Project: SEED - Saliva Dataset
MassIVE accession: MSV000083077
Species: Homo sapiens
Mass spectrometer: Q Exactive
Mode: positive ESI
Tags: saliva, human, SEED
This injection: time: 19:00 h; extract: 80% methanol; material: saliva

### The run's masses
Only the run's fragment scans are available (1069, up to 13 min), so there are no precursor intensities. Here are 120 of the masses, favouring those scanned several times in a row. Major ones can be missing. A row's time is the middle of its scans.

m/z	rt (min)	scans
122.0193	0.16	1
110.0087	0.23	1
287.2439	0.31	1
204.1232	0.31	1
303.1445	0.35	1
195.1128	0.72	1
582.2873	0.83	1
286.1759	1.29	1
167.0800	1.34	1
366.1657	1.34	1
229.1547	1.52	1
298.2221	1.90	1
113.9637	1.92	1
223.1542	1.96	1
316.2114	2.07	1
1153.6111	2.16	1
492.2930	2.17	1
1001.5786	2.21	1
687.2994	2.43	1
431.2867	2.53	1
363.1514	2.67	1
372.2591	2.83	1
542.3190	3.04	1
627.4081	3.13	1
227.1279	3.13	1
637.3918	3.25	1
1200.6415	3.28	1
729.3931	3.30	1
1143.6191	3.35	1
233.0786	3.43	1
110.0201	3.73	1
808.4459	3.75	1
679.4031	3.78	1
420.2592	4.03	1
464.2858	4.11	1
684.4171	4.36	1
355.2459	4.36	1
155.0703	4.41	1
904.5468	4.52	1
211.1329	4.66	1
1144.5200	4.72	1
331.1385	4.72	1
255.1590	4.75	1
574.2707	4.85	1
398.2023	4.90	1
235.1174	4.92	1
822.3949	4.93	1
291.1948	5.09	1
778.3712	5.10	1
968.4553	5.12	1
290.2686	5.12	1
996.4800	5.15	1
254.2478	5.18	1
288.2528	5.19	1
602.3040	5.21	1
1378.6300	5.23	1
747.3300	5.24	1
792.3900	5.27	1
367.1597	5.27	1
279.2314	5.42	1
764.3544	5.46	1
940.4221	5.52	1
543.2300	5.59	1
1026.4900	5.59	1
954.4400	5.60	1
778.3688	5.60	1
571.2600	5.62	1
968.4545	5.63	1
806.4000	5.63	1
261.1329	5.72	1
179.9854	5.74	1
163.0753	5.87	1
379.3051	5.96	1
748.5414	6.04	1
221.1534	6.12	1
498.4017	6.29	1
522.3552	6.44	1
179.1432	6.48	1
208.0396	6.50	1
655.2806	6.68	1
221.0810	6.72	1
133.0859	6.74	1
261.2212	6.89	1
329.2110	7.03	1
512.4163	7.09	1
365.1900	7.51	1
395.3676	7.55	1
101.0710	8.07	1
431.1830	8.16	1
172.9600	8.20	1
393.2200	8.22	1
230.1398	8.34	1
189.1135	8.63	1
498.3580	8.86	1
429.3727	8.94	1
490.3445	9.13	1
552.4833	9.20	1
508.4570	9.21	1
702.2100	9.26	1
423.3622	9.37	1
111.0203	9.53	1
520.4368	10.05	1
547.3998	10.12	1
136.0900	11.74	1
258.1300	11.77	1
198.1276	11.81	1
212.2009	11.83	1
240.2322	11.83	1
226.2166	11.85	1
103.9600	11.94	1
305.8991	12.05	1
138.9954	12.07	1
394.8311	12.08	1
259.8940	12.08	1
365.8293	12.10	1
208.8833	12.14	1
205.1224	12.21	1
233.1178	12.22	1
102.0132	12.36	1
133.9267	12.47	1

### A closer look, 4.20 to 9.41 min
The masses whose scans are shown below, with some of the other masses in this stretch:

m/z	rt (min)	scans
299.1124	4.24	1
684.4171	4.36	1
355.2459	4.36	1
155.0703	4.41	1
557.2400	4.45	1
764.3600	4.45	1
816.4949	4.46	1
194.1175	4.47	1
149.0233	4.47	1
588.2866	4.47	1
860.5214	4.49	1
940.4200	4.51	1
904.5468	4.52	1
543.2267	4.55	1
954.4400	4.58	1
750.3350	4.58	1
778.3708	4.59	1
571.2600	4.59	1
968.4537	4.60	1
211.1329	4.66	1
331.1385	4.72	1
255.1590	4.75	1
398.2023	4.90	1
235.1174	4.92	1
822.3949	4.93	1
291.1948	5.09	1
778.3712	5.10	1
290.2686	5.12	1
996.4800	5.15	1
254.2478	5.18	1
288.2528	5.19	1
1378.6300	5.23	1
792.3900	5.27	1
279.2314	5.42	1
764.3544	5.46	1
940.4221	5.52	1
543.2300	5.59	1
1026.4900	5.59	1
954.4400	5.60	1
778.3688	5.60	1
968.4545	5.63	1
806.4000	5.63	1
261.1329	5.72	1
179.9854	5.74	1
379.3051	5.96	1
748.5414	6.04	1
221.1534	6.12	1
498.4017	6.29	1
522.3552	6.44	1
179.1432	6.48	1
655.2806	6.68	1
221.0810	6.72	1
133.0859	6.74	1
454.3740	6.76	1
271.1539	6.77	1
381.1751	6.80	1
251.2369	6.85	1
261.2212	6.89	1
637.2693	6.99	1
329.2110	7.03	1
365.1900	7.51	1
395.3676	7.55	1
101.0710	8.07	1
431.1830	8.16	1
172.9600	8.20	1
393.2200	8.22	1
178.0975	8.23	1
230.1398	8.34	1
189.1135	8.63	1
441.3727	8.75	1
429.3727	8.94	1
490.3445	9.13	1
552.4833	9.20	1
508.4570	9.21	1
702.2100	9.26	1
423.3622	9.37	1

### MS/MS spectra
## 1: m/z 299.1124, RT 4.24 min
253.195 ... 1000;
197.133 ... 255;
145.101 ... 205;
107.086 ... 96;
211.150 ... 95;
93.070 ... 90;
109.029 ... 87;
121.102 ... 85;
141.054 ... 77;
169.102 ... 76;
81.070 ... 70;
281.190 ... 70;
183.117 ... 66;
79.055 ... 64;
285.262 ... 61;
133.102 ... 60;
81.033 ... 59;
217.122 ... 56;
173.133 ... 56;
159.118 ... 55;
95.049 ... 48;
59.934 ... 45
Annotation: Best ion formula, uncertain: C14H19O7+. Another ion of the same compound would help confirm this.

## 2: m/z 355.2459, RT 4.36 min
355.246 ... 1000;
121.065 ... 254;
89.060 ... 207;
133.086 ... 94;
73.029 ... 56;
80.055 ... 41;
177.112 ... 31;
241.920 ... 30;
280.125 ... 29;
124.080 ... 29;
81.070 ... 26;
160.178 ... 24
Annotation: Ion C18H36NaO5+, likely [M+Na]+ of C18H36O5; structure open. Confidence 0.87. Likely class: Fatty Acyls. Another ion of the same compound would help confirm this.
Peak formulas, by exact mass:
355.246 C18H36NaO5+ precursor
121.065 C8H9O+
81.070 C6H9+
73.029 C3H5O2+

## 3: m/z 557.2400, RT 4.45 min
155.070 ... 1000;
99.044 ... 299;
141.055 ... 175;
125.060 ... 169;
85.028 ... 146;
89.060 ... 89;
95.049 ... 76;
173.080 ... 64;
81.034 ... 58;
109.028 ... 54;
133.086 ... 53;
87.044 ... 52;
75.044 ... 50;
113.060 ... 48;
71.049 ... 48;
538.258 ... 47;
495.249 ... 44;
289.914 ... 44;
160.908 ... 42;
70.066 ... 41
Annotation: Low-mass fragments fit 155.070 C8H11O3+, 141.055 C7H9O3+, 133.086 C6H13O3+, 125.060 C7H9O2+, 109.028 C6H5O2+, 99.044 C5H7O2+, 95.049 C6H7O+, 89.060 C4H9O2+, 87.044 C4H7O2+, 85.028 C4H5O2+, 81.034 C5H5O+. Candidate ion formulas, none certain: C31H33N4O6+ 0.09. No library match.

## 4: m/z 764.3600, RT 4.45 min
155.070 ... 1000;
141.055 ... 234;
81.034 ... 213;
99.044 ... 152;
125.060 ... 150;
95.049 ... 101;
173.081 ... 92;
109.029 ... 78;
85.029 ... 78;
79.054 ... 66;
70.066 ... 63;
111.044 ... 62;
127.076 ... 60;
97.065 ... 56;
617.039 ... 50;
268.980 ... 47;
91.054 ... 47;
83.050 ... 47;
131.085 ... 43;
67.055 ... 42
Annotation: Low-mass fragments fit 155.070 C8H11O3+, 141.055 C7H9O3+, 127.076 C7H11O2+, 125.060 C7H9O2+, 109.029 C6H5O2+, 99.044 C5H7O2+, 97.065 C6H9O+, 95.049 C6H7O+, 85.029 C4H5O2+, 81.034 C5H5O+, 79.054 C6H7+, 70.066 C4H8N+. No confident formula. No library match.

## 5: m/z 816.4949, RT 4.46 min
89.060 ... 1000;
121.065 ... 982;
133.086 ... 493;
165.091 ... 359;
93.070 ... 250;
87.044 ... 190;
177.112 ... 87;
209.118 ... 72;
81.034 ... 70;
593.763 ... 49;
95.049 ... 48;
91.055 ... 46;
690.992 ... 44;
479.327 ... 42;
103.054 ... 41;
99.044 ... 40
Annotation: Ion C38H74NO17+, likely [M+NH4]+ of C38H70O17; structure open. Confidence 0.76.
Peak formulas, by exact mass:
209.118 C12H17O3+
177.112 C8H17O4+
165.091 C10H13O2+
133.086 C6H13O3+
121.065 C8H9O+
103.054 C8H7+
99.044 C5H7O2+
95.049 C6H7O+
93.070 C7H9+
91.055 C7H7+
89.060 C4H9O2+
87.044 C4H7O2+
81.034 C5H5O+
Chance of each structure for C38H70O17 [M+NH4]+:
OCCOCCOCCOCCOCCOCCOCCOCCOCCOCCOCCOCCOCCOCCOCCOCCOc1ccccc1 (in silico), p=0.21
other, p=0.79

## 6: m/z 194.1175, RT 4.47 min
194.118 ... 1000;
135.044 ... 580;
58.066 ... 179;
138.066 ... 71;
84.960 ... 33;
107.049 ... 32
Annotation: Tentatively (4-carboxyphenyl)methyl-trimethylazanium, C[N+](C)(C)Cc1ccc(C(=O)O)cc1 (C11H16NO2, [M]+). Confidence 0.56.
Peak formulas, by exact mass:
194.118 C11H16NO2+ precursor
135.044 C8H7O2+ loss of C3H9N
107.049 C7H7O+ loss of C4H9NO
58.066 C3H8N+
Chance of each structure for C11H16NO2 [M]+:
(4-carboxyphenyl)methyl-trimethylazanium, C[N+](C)(C)Cc1ccc(C(=O)O)cc1, p=0.56
(3-carboxyphenyl)methyl-trimethylazanium, C[N+](C)(C)Cc1cccc(C(=O)O)c1, p=0.06
other, p=0.38

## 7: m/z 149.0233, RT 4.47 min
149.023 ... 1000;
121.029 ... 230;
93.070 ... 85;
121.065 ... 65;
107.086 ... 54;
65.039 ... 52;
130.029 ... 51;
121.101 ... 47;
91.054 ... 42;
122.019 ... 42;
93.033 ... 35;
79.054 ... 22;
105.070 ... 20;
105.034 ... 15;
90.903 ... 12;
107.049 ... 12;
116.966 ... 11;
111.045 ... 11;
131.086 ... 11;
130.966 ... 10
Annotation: Composition C8H5O3+; not identified further.

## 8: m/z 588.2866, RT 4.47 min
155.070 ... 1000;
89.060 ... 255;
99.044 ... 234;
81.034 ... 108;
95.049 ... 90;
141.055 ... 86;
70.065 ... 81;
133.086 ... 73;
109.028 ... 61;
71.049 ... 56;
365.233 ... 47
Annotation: Best ion formula, uncertain: C24H46NO15+. Another ion of the same compound would help confirm this. Confidence 0.65.
Peak formulas, by exact mass:
365.233 C21H33O5+
155.070 C8H11O3+
141.055 C7H9O3+
133.086 C6H13O3+
109.028 C6H5O2+
99.044 C5H7O2+
95.049 C6H7O+
89.060 C4H9O2+
81.034 C5H5O+
71.049 C4H7O+

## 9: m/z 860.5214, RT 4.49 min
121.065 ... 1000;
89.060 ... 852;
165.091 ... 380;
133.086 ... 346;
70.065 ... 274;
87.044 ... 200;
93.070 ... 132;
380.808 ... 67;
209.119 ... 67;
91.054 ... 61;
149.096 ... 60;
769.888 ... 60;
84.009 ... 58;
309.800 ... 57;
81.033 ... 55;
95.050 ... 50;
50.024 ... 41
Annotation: Low-mass fragments fit 149.096 C10H13O+, 133.086 C6H13O3+, 121.065 C8H9O+, 93.070 C7H9+, 91.054 C7H7+, 89.060 C4H9O2+, 87.044 C4H7O2+, 81.033 C5H5O+, 70.065 C4H8N+. No confident formula. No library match.

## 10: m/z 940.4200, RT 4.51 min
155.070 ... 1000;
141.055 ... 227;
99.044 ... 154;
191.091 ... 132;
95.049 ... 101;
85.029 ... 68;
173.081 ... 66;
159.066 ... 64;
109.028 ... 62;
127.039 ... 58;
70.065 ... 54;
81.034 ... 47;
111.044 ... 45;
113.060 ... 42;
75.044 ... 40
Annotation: Low-mass fragments fit 155.070 C8H11O3+, 141.055 C7H9O3+, 109.028 C6H5O2+, 99.044 C5H7O2+, 85.029 C4H5O2+, 70.065 C4H8N+. No confident formula. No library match.

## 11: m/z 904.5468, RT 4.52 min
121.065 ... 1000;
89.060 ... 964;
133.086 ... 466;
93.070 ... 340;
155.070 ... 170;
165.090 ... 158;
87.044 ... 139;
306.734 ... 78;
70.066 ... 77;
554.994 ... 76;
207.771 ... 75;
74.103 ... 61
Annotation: Tentatively OCCOCCOCCOCCOCCOCCOCCOCCOCCOCCOCCOCCOCCOCCOCCOCCOCCOCCOc1ccccc1 (C42H78O19, [M+NH4]+). Confidence 0.63.
Peak formulas, by exact mass:
165.090 C10H13O2+
155.070 C8H11O3+
133.086 C6H13O3+
121.065 C8H9O+
93.070 C7H9+
89.060 C4H9O2+
87.044 C4H7O2+
Chance of each structure for C42H78O19 [M+NH4]+:
OCCOCCOCCOCCOCCOCCOCCOCCOCCOCCOCCOCCOCCOCCOCCOCCOCCOCCOc1ccccc1, p=0.63
other, p=0.37

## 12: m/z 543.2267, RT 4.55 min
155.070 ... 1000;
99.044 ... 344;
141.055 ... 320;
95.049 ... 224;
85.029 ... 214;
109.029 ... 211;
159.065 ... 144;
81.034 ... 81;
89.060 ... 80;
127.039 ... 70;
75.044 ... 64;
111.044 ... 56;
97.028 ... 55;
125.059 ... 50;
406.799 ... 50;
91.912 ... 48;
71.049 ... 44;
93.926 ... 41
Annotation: Low-mass fragments fit 155.070 C8H11O3+, 141.055 C7H9O3+, 111.044 C6H7O2+, 109.029 C6H5O2+, 99.044 C5H7O2+, 97.028 C5H5O2+, 95.049 C6H7O+, 89.060 C4H9O2+, 85.029 C4H5O2+, 81.034 C5H5O+, 75.044 C3H7O2+. Candidate ion formulas, none certain: C33H32N2NaO4+ 0.29. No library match.

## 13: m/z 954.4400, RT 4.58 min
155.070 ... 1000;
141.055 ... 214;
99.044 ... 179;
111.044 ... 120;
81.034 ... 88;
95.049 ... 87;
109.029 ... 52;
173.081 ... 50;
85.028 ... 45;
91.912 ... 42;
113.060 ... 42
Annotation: Low-mass fragments fit 155.070 C8H11O3+, 141.055 C7H9O3+, 111.044 C6H7O2+, 109.029 C6H5O2+, 99.044 C5H7O2+, 95.049 C6H7O+, 81.034 C5H5O+. No confident formula. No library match.

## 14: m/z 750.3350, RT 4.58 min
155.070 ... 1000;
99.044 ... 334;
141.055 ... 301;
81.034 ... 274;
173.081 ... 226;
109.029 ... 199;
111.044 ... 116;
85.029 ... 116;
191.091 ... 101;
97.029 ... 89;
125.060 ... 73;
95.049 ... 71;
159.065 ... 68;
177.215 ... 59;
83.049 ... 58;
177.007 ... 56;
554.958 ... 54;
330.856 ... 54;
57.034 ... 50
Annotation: Low-mass fragments fit 155.070 C8H11O3+, 141.055 C7H9O3+, 125.060 C7H9O2+, 111.044 C6H7O2+, 109.029 C6H5O2+, 99.044 C5H7O2+, 97.029 C5H5O2+, 95.049 C6H7O+, 85.029 C4H5O2+, 83.049 C5H7O+, 81.034 C5H5O+. Candidate ion formulas, none certain: C37H52NO15+ 0.20. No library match.

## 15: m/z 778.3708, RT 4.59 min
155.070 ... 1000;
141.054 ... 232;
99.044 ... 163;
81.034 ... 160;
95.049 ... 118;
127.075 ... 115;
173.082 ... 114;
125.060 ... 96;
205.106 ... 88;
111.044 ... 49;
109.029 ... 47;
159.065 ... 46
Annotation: Best ion formula, uncertain: C32H60NO20+. Confidence 0.66.
Peak formulas, by exact mass:
205.106 C9H17O5+
173.082 C8H13O4+
159.065 C7H11O4+
155.070 C8H11O3+
141.054 C7H9O3+
127.075 C7H11O2+
125.060 C7H9O2+
111.044 C6H7O2+
109.029 C6H5O2+
99.044 C5H7O2+
95.049 C6H7O+
81.034 C5H5O+

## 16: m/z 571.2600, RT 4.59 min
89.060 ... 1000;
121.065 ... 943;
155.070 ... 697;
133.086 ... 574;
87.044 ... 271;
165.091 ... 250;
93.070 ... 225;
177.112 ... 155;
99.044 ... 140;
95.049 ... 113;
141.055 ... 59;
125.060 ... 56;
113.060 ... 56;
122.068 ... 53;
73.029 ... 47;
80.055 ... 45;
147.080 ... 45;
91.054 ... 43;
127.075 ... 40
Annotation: Ion C24H43O15+, likely [M+H]+ of C24H42O15; structure open. A better scan would help confirm this. Confidence 0.70.
Peak formulas, by exact mass:
177.112 C8H17O4+
165.091 C10H13O2+
155.070 C8H11O3+
147.080 C10H11O+
141.055 C7H9O3+
133.086 C6H13O3+
127.075 C7H11O2+
125.060 C7H9O2+
121.065 C8H9O+
113.060 C6H9O2+
99.044 C5H7O2+
95.049 C6H7O+
93.070 C7H9+
91.054 C7H7+
89.060 C4H9O2+
87.044 C4H7O2+
73.029 C3H5O2+
Chance of each structure for C24H44O16 [M+H-H2O]+:
COCC1OC(OC2C(COC)OC(OC3C(COC)OC(O)C(OC)C3O)C(OC)C2O)C(OC)C(O)C1O, p=0.10
COCC1OC(OC2C(COC)OC(OC3C(COC)OC(O)C(O)C3OC)C(O)C2OC)C(O)C(OC)C1O, p=0.04
COC1C(O)OC(CO)C(OC2OC(CO)C(OC3OC(CO)C(O)C(OC)C3OC)C(OC)C2OC)C1OC, p=0.03
other, p=0.83

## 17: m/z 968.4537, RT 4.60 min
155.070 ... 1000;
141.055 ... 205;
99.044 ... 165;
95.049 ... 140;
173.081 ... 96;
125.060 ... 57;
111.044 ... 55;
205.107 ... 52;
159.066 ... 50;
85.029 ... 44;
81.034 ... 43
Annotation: Low-mass fragments fit 159.066 C7H11O4+, 155.070 C8H11O3+, 141.055 C7H9O3+, 125.060 C7H9O2+, 111.044 C6H7O2+, 99.044 C5H7O2+, 95.049 C6H7O+. No confident formula. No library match.

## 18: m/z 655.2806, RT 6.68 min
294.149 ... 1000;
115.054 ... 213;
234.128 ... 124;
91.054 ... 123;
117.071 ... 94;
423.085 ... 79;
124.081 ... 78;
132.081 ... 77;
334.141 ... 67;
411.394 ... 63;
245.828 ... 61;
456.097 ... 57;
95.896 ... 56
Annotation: Low-mass fragments fit 132.081 C9H10N+, 117.071 C9H9+, 115.054 C9H7+, 91.054 C7H7+. No confident formula. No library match.

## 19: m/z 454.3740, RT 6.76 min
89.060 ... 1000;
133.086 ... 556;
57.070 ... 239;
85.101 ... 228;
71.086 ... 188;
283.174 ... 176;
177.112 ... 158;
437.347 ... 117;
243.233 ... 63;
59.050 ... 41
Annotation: Tentatively CCCCCCCCCCCOCCOCCOCCOCCOCCOCCO or a related isomer (C23H48O7, [M+NH4]+). Confidence 0.67. Likely class: Organooxygen compounds.
Peak formulas, by exact mass:
437.347 C23H49O7+ loss of NH3
283.174 C12H27O7+
243.233 C15H31O2+
177.112 C8H17O4+
133.086 C6H13O3+
89.060 C4H9O2+
85.101 C6H13+
71.086 C5H11+
59.050 C3H7O+
57.070 C4H9+

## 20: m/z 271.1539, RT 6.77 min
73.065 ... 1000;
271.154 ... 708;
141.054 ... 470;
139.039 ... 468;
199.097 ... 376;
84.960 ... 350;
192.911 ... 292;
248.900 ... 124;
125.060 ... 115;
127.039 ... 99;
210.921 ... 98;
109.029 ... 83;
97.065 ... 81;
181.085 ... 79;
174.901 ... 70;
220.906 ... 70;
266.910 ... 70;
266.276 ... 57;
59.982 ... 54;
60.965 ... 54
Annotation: Best ion formula, uncertain: C14H23O5+. The call may need more than this one scan. Confidence 0.70.
Peak formulas, by exact mass:
271.154 C14H23O5+ precursor
199.097 C10H15O4+ loss of C4H8O
181.085 C10H13O3+ loss of C4H10O2
141.054 C7H9O3+
139.039 C7H7O3+
127.039 C6H7O3+
125.060 C7H9O2+
109.029 C6H5O2+
97.065 C6H9O+
73.065 C4H9O+

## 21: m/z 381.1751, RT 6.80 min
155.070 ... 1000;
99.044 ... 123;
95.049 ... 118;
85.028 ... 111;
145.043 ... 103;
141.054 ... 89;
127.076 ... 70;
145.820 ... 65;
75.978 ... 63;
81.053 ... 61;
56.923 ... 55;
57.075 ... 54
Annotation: Ion C16H29O10+, likely [M+H]+ of C16H28O10; structure open. Confidence 0.85.
Peak formulas, by exact mass:
155.070 C8H11O3+
141.054 C7H9O3+
127.076 C7H11O2+
99.044 C5H7O2+
95.049 C6H7O+
85.028 C4H5O2+

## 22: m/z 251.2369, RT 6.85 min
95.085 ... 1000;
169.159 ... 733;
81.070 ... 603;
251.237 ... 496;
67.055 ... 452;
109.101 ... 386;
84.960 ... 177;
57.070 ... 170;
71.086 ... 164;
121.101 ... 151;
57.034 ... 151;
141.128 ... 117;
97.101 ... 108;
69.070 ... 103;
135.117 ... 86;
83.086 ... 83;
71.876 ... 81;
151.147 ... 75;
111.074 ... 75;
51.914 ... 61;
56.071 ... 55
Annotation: Ion C17H31O+, likely [M+H]+ of C17H30O; structure open. Confidence 0.84. Likely class: Organooxygen compounds.
Peak formulas, by exact mass:
251.237 C17H31O+ precursor
169.159 C11H21O+ loss of C6H10
151.147 C11H19+
141.128 C9H17O+
135.117 C10H15+
121.101 C9H13+
109.101 C8H13+
97.101 C7H13+
95.085 C7H11+
83.086 C6H11+
81.070 C6H9+
71.086 C5H11+
69.070 C5H9+
67.055 C5H7+
57.070 C4H9+
57.034 C3H5O+
Chance of each structure for C17H30O [M+H]+:
CCCCCCCCC(=O)C=CC1CCCCC1 (in silico), p=0.11
other, p=0.89

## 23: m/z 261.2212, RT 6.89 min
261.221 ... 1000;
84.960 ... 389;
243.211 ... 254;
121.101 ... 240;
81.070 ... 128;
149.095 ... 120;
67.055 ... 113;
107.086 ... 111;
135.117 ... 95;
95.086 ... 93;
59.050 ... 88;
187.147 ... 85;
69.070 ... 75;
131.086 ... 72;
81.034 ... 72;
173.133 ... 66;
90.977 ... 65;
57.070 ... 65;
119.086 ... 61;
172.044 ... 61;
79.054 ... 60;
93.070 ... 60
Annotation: Composition C18H29O+; not identified further. Confidence 1.00. Likely class: Fatty Acyls.
Peak formulas, by exact mass:
261.221 C18H29O+ precursor
243.211 C18H27+ loss of H2O
187.147 C14H19+ loss of C4H10O
173.133 C13H17+ loss of C5H12O
149.095 C10H13O+
135.117 C10H15+
131.086 C10H11+
121.101 C9H13+
119.086 C9H11+
107.086 C8H11+
95.086 C7H11+
93.070 C7H9+
81.070 C6H9+
81.034 C5H5O+
79.054 C6H7+
69.070 C5H9+
67.055 C5H7+
59.050 C3H7O+
57.070 C4H9+

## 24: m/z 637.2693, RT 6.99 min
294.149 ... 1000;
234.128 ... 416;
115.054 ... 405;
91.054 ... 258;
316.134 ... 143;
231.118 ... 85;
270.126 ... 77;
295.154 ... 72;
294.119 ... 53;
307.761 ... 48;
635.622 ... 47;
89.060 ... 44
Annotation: Low-mass fragments fit 115.054 C9H7+, 91.054 C7H7+. No confident formula. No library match.

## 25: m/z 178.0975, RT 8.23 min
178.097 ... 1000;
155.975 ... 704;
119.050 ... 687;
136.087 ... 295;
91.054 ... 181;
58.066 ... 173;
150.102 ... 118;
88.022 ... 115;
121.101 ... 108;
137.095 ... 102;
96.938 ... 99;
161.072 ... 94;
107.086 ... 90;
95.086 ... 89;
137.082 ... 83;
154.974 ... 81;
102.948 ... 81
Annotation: Best ion formula, uncertain: C9H12N3O+. The call may need more than this one scan. Confidence 0.81.
Peak formulas, by exact mass:
178.097 C9H12N3O+ precursor
161.072 C9H9N2O+ loss of NH3
150.102 C8H12N3+ loss of CO
137.095 C7H11N3+•
136.087 C7H10N3+ loss of C2H2O
119.050 C8H7O+ loss of CH5N3
107.086 C8H11+ loss of CHN3O
95.086 C7H11+ loss of C2HN3O
91.054 C7H7+ loss of C2H5N3O
58.066 C3H8N+

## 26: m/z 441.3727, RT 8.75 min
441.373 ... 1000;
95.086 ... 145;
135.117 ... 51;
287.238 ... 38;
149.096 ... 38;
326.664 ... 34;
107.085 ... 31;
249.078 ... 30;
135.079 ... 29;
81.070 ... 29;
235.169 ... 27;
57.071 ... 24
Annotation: [M+H]+ of C30H48O2, probably 11-oxo-alpha-amyrin, CC1CCC2(C)CCC3(C)C(=CC(=O)C4C5(C)CCC(O)C(C)(C)C5CCC43C)C2C1C. Confidence 0.75. Likely class: Prenol lipids.
Peak formulas, by exact mass:
441.373 C30H49O2+ precursor
287.238 C20H31O+
235.169 C15H23O2+
149.096 C10H13O+
135.117 C10H15+
107.085 C8H11+
95.086 C7H11+
81.070 C6H9+
57.071 C4H9+
Chance of each structure for C30H48O2 [M+H]+:
11-oxo-alpha-amyrin, CC1CCC2(C)CCC3(C)C(=CC(=O)C4C5(C)CCC(O)C(C)(C)C5CCC43C)C2C1C, p=0.75
11-oxo-beta-amyrin, CC1(C)CCC2(C)CCC3(C)C(=CC(=O)C4C5(C)CCC(O)C(C)(C)C5CCC43C)C2C1, p=0.19
other, p=0.06

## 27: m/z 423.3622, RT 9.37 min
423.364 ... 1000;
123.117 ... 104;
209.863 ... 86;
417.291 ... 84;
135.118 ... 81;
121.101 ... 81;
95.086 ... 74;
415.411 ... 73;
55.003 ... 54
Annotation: Best ion formula, uncertain: C30H47O+.

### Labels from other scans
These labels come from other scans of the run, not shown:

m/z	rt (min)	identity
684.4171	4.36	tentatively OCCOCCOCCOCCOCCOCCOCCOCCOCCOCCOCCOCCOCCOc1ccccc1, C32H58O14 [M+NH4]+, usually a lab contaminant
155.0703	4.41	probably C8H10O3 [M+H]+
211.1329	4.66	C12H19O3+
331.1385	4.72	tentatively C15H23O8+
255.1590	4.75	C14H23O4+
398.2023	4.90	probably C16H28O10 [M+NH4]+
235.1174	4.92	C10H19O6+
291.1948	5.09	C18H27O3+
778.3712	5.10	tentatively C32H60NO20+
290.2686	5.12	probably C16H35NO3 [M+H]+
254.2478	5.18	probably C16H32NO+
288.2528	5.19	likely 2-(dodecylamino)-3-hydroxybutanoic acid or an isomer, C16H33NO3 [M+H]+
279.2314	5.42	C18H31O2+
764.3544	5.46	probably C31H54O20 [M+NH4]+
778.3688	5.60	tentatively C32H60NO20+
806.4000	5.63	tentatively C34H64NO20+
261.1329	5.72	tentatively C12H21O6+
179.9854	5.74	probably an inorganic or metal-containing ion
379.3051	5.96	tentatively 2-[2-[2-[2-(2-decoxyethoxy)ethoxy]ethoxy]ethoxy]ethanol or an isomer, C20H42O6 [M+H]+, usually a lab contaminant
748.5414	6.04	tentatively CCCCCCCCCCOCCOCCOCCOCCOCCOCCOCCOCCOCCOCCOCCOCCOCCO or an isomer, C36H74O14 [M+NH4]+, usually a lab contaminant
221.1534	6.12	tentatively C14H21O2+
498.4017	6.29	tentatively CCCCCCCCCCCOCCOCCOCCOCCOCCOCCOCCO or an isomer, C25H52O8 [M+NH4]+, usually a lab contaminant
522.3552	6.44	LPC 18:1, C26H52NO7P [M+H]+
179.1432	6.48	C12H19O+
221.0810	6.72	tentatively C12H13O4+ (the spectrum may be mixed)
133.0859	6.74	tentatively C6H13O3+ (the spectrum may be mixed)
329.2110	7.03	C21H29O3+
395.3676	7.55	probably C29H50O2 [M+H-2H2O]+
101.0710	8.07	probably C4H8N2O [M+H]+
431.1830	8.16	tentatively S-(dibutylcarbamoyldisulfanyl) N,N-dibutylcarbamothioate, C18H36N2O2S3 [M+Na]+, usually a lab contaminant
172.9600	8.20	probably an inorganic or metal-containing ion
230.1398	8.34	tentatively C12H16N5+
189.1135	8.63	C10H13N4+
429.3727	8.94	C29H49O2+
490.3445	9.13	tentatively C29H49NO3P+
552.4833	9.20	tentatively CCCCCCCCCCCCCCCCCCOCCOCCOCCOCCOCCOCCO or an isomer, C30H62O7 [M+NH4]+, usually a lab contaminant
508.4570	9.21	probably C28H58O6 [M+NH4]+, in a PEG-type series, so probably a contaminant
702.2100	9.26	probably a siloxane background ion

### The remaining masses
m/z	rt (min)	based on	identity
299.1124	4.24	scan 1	tentatively C14H19O7+
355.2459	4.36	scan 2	probably C18H36O5 [M+Na]+
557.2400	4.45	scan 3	no label
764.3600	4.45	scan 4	no label
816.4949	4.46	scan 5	probably C38H70O17 [M+NH4]+, in a PEG-type series, so probably a contaminant
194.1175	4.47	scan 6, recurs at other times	tentatively (4-carboxyphenyl)methyl-trimethylazanium, C11H16NO2 [M]+, usually a lab contaminant (perhaps background, or a peak's tail)
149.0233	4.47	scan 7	probably C8H5O3+
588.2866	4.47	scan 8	tentatively C24H46NO15+
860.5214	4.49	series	probably a PEG-type polymer or detergent, one of a series with steps of C2H4O
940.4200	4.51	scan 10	no label
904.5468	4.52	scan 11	tentatively OCCOCCOCCOCCOCCOCCOCCOCCOCCOCCOCCOCCOCCOCCOCCOCCOCCOCCOc1ccccc1, C42H78O19 [M+NH4]+, usually a lab contaminant
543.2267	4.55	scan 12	no label
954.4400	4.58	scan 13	no label
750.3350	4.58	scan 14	no label
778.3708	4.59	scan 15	tentatively C32H60NO20+
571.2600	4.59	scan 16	probably C24H42O15 [M+H]+
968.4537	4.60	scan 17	no label
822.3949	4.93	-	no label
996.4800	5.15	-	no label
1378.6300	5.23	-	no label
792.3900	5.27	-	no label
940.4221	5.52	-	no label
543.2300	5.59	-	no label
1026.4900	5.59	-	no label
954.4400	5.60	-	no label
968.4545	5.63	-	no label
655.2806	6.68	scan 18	no label
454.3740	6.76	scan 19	tentatively CCCCCCCCCCCOCCOCCOCCOCCOCCOCCO or an isomer, C23H48O7 [M+NH4]+, usually a lab contaminant
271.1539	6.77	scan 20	tentatively C14H23O5+
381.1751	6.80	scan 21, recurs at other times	probably C16H28O10 [M+H]+ (perhaps background, or a peak's tail)
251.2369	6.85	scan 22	probably C17H30O [M+H]+
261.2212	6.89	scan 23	C18H29O+
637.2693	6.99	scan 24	no label
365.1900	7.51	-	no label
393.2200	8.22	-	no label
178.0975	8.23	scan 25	tentatively C9H12N3O+
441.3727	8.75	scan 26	likely 11-oxo-alpha-amyrin, C30H48O2 [M+H]+
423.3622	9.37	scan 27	tentatively C30H47O+